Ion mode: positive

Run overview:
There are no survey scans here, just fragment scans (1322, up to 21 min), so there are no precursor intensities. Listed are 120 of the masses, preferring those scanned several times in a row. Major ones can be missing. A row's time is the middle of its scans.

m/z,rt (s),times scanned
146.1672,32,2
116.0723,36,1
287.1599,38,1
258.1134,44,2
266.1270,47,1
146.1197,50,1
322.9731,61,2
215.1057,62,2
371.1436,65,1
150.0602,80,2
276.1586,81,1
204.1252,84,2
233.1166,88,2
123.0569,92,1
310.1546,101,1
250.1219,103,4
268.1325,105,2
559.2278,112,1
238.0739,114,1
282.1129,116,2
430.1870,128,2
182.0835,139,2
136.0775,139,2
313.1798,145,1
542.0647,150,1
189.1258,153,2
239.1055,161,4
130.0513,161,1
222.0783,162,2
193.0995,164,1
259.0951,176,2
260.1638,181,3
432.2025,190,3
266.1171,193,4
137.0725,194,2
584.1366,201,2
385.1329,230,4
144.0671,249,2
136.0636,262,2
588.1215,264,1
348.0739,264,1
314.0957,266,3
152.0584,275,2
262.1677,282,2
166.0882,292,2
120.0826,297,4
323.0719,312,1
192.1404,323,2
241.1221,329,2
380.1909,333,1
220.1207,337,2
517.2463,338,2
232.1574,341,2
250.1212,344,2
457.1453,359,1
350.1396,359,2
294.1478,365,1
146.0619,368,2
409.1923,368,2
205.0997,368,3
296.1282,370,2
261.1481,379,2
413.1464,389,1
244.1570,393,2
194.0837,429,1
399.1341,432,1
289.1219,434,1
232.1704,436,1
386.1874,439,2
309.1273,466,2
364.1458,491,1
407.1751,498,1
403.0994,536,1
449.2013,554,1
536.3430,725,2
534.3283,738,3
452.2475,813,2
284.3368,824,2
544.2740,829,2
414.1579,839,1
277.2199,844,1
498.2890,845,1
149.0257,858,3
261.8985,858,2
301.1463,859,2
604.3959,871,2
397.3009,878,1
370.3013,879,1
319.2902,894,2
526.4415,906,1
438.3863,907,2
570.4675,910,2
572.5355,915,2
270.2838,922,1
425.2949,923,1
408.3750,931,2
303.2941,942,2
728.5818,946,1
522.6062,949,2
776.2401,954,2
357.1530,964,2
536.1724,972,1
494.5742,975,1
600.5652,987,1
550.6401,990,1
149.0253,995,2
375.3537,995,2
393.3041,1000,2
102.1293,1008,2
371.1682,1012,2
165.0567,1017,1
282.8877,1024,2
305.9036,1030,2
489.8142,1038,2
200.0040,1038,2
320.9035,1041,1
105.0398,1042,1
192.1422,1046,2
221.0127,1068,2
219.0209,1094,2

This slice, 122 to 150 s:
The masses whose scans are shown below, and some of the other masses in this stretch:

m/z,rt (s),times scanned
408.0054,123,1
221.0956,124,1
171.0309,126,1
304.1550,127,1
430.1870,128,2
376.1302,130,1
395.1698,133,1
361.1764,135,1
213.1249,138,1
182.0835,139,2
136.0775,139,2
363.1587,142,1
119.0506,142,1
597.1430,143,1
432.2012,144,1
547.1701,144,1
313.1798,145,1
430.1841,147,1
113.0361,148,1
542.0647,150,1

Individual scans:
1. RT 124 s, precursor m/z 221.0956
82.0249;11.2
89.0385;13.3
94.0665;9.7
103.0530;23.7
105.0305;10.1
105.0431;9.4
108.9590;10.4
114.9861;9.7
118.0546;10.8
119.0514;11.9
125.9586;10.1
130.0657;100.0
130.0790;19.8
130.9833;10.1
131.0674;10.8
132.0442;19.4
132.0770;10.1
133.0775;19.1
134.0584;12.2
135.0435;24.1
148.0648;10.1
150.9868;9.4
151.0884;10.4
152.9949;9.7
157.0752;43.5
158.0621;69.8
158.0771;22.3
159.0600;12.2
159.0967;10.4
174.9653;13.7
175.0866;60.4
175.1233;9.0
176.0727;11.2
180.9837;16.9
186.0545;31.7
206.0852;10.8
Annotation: Likely formula C11H12N2O3 ([M+H]+, ion C11H13N2O3+). This scan alone may not settle the call.
Chance of each structure for C11H12N2O3 [M+H]+:
- 2-hydroxy-tryptophan, NC(Cc1c(O)[nH]c2ccccc12)C(=O)O, p=15%
- Oxindolylalanine, NC(CC1C(=O)Nc2ccccc21)C(=O)O, p=6%
- other, p=79%
Peaks:
- 89.0385 = C7H5+ loss of C4H8N2O3
- 94.0665 = C6H8N+ loss of C5H5NO3
- 103.0530 = C8H7+ loss of C3H6N2O3
- 105.0305 = C2H5N2O3+ loss of C9H8
- 105.0431 = C6H5N2+ loss of C5H8O3
- 130.0657 = C9H8N+ loss of C2H5NO3
- 132.0442 = C8H6NO+ loss of C3H7NO2
- 133.0775 = C8H9N2+ loss of C3H4O3
- 134.0584 = C8H8NO+ loss of C3H5NO2
- 135.0435 = C8H7O2+ loss of C3H6N2O
- 151.0884 = C8H11N2O+ loss of C3H2O2
- 157.0752 = C10H9N2+ loss of CH2O2 + H2O
- 158.0621 = C10H8NO+ loss of CH5NO2
- 175.0866 = C10H11N2O+ loss of CH2O2
- 176.0727 = C10H10NO2+ loss of CH3NO
- 186.0545 = C11H8NO2+ loss of H2O + NH3

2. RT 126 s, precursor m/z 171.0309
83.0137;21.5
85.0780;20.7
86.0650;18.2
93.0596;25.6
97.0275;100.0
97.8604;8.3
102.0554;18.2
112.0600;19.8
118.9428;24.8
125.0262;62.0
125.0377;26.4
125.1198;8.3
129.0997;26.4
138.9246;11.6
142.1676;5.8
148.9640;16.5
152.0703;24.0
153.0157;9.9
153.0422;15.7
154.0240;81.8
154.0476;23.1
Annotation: Ion formula probably C7H7O5+. Much of the strong signal is not assigned to this ion.

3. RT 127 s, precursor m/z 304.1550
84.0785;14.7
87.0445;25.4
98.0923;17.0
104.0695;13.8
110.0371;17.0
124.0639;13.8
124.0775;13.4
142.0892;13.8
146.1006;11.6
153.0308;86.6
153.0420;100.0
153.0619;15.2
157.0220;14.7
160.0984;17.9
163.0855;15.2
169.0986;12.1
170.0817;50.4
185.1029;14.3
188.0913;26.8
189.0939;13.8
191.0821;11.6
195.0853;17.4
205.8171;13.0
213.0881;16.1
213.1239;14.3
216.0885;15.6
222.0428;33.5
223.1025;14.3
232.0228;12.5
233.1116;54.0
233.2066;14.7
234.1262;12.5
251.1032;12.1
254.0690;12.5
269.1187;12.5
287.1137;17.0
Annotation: Mass differences fit C3H9NO2 to 213.0881. Low-mass fragments fit 124.0775 C7H10NO+, 104.0695 C4H10NO2+, 87.0445 C4H7O2+. No formula scored well. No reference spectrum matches.

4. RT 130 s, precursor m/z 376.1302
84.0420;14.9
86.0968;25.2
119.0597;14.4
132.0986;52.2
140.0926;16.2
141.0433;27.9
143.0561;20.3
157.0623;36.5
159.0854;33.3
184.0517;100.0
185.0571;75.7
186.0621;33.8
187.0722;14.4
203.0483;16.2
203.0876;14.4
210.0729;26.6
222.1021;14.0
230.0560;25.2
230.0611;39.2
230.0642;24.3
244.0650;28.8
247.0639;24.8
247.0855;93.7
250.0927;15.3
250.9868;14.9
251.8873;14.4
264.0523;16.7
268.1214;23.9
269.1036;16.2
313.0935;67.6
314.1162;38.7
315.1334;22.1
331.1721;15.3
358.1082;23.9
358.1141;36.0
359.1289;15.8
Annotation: Mass differences fit H2O to 358.1141, C5H7NO3 to 247.0855. Low-mass fragments fit 86.0968 C5H12N+. Commonly read as 86.0968 (leucine or isoleucine immonium), though other structures fit. No formula scored well. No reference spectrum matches.

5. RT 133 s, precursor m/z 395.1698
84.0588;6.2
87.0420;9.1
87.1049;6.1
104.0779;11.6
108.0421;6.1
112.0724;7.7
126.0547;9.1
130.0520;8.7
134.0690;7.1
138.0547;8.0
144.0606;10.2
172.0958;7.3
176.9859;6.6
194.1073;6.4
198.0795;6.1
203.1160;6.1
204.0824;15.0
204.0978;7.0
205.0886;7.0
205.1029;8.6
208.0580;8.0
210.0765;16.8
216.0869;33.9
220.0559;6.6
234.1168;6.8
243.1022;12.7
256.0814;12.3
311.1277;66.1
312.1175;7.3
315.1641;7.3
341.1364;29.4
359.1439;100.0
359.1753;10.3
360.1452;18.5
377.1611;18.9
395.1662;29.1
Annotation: Mass differences fit 2 H2O to 359.1439, 3 H2O to 341.1364. No formula scored well. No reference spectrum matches.

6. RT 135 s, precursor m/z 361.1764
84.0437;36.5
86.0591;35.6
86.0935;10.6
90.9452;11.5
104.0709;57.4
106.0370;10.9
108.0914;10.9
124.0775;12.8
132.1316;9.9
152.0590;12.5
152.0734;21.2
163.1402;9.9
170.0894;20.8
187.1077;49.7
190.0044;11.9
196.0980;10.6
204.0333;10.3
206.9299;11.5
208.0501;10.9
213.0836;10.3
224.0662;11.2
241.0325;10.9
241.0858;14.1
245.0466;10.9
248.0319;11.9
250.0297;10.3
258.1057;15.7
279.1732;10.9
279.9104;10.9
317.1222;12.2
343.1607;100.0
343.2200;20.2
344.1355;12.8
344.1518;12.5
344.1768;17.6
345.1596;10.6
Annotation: Mass differences fit H2O to 343.1607. Low-mass fragments fit 124.0775 C7H10NO+, 104.0709 C4H10NO2+, 86.0591 C4H8NO+. No formula scored well. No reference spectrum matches.

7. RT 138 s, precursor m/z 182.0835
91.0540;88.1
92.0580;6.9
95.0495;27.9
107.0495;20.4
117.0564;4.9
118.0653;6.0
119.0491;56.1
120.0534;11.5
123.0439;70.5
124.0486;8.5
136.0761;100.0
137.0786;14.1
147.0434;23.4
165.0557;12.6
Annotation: Composition C9H12NO3+; not identified further.
Peaks:
- 91.0540 = C7H7+ loss of C2H5NO3
- 95.0495 = C6H7O+ loss of C3H5NO2
- 107.0495 = C7H7O+ loss of C2H5NO2
- 117.0564 = C5H9O3+ loss of C4H3N
- 118.0653 = C8H8N+ loss of CH2O2 + H2O
- 119.0491 = C8H7O+ loss of CH5NO2
- 123.0439 = C7H7O2+ loss of C2H5NO
- 136.0761 = C8H10NO+ loss of CH2O2
- 147.0434 = C9H7O2+ loss of H2O + NH3
- 165.0557 = C9H9O3+ loss of NH3

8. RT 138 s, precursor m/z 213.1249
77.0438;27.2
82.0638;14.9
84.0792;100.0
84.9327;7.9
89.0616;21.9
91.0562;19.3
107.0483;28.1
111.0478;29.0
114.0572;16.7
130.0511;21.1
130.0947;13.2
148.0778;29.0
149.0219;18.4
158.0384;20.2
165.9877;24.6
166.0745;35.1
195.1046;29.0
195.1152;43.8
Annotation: Mass differences fit C5H7NO3 to 84.0792. Ranked ion formulas (unconfirmed): C10H17N2O3+, score 0.73. The first would be C10H16N2O3 as [M+H]+. Assuming C10H17N2O3+: assigned product ions: 195.1152 C10H15N2O2+, 130.0511 C5H8NO3+, 107.0483 C7H7O+, 91.0562 C7H7+, 89.0616 C4H9O2+, 84.0792 C5H10N+, 82.0638 C5H8N+. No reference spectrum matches.

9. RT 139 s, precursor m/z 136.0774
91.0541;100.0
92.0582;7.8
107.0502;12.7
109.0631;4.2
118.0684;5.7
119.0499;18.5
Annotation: Composition C8H10NO+; not identified further. Possibly formed in the source.
Peaks:
- 91.0541 = C7H7+ loss of CH3NO
- 107.0502 = C7H7O+ loss of CH3N
- 109.0631 = C7H9O+ loss of HCN
- 119.0499 = C8H7O+ loss of NH3

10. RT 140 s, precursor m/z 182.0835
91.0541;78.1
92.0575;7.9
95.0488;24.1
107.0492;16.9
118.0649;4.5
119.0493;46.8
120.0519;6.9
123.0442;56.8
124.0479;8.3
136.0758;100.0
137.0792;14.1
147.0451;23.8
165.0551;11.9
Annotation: Composition C9H12NO3+; not identified further.
Peaks:
- 91.0541 = C7H7+ loss of C2H5NO3
- 95.0488 = C6H7O+ loss of C3H5NO2
- 107.0492 = C7H7O+ loss of C2H5NO2
- 118.0649 = C8H8N+ loss of CH2O2 + H2O
- 119.0493 = C8H7O+ loss of CH5NO2
- 123.0442 = C7H7O2+ loss of C2H5NO
- 136.0758 = C8H10NO+ loss of CH2O2
- 147.0451 = C9H7O2+ loss of H2O + NH3
- 165.0551 = C9H9O3+ loss of NH3

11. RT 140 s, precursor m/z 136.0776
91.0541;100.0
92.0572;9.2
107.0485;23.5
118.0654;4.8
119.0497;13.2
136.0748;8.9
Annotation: Composition C8H10NO+; not identified further. Possibly formed in the source.
Peaks:
- 91.0541 = C7H7+ loss of CH3NO
- 107.0485 = C7H7O+ loss of CH3N
- 118.0654 = C8H8N+ loss of H2O
- 119.0497 = C8H7O+ loss of NH3
- 136.0748 = C8H10NO+ precursor

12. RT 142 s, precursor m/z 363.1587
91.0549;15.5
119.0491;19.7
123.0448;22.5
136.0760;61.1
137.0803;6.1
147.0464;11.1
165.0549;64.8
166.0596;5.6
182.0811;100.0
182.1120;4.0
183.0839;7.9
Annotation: Composition C18H23N2O6+; not identified further.
Peaks:
- 91.0549 = C7H7+
- 119.0491 = C8H7O+
- 123.0448 = C7H7O2+
- 136.0760 = C8H10NO+
- 165.0549 = C9H9O3+ loss of C9H14N2O3
- 182.0811 = C9H12NO3+ loss of C9H11NO3

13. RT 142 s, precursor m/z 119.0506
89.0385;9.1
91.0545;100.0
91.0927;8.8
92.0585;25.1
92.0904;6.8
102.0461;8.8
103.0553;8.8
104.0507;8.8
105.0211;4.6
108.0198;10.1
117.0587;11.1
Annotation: Likely formula C8H6O ([M+H]+, ion C8H7O+). This scan alone may not settle the call.
Chance of each structure for C8H6O [M+H]+:
- Benzofuran, c1ccc2occc2c1, p=27%
- other, p=73%
Peaks:
- 89.0385 = C7H5+ loss of CH2O
- 91.0545 = C7H7+ loss of CO

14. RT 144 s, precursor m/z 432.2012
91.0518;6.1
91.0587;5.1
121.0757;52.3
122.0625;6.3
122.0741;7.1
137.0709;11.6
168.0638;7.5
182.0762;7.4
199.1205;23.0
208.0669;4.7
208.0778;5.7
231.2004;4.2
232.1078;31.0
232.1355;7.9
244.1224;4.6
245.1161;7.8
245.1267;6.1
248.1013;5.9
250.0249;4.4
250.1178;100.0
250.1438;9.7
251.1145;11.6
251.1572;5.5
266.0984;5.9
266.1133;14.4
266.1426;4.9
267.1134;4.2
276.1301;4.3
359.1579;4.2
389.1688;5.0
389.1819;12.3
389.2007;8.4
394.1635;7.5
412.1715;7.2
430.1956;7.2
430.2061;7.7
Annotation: Ranked ion formulas (unconfirmed): C18H30N3O9+, score 0.12. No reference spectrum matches.

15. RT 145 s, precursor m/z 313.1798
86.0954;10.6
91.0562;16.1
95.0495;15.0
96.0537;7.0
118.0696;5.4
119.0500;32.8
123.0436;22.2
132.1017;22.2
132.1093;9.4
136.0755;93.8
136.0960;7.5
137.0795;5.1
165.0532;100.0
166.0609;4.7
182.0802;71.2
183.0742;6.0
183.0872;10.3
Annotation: Low-mass fragments fit 136.0960 C5H14NO3+, 86.0954 C5H12N+. Ranked ion formulas (unconfirmed): C15H25N2O5+, score 0.11. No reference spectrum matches.

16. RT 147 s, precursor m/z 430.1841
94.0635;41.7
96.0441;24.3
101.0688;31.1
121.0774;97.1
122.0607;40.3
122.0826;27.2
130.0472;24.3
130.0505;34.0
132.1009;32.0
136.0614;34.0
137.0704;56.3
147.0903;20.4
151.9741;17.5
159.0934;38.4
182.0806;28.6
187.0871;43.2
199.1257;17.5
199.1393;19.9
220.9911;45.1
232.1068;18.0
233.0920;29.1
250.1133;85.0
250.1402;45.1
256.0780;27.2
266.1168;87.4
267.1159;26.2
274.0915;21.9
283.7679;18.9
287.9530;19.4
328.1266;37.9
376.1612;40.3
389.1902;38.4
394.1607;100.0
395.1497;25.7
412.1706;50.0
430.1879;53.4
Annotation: Mass differences fit H2O to 412.1706, 2 H2O to 394.1607. Ranked ion formulas (unconfirmed): C22H28N3O4S+, score 0.50; C18H28N3O9+, score 0.23. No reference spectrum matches.

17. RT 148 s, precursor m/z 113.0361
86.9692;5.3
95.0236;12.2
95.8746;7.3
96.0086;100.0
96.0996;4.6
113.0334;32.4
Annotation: Composition C4H5N2O2+; not identified further.
Peaks:
- 95.0236 = C4H3N2O+ loss of H2O
- 96.0086 = C4H2NO2+ loss of NH3
- 113.0334 = C4H5N2O2+ precursor

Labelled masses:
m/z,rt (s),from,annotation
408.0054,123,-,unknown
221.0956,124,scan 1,probably C11H12N2O3 [M+H]+
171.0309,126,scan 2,tentatively C7H7O5+ (the spectrum may be mixed)
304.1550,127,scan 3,unknown
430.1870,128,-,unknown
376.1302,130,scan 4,unknown
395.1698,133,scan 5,unknown
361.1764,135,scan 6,unknown
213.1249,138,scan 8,unknown
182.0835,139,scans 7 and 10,C9H12NO3+
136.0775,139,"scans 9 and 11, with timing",probably [M+NH4]+ of the molecule that gives 119.0506 (C8H6O)
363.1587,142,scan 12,C18H23N2O6+
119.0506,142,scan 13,probably C8H6O [M+H]+
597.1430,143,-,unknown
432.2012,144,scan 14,unknown
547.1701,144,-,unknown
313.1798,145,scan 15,unknown
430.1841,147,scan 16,unknown
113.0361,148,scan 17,C4H5N2O2+
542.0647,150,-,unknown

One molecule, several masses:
- At 142 s, 2 masses probably come from one molecule, C8H6O: 119.0506 [M+H]+ and 136.0775 [M+NH4]+.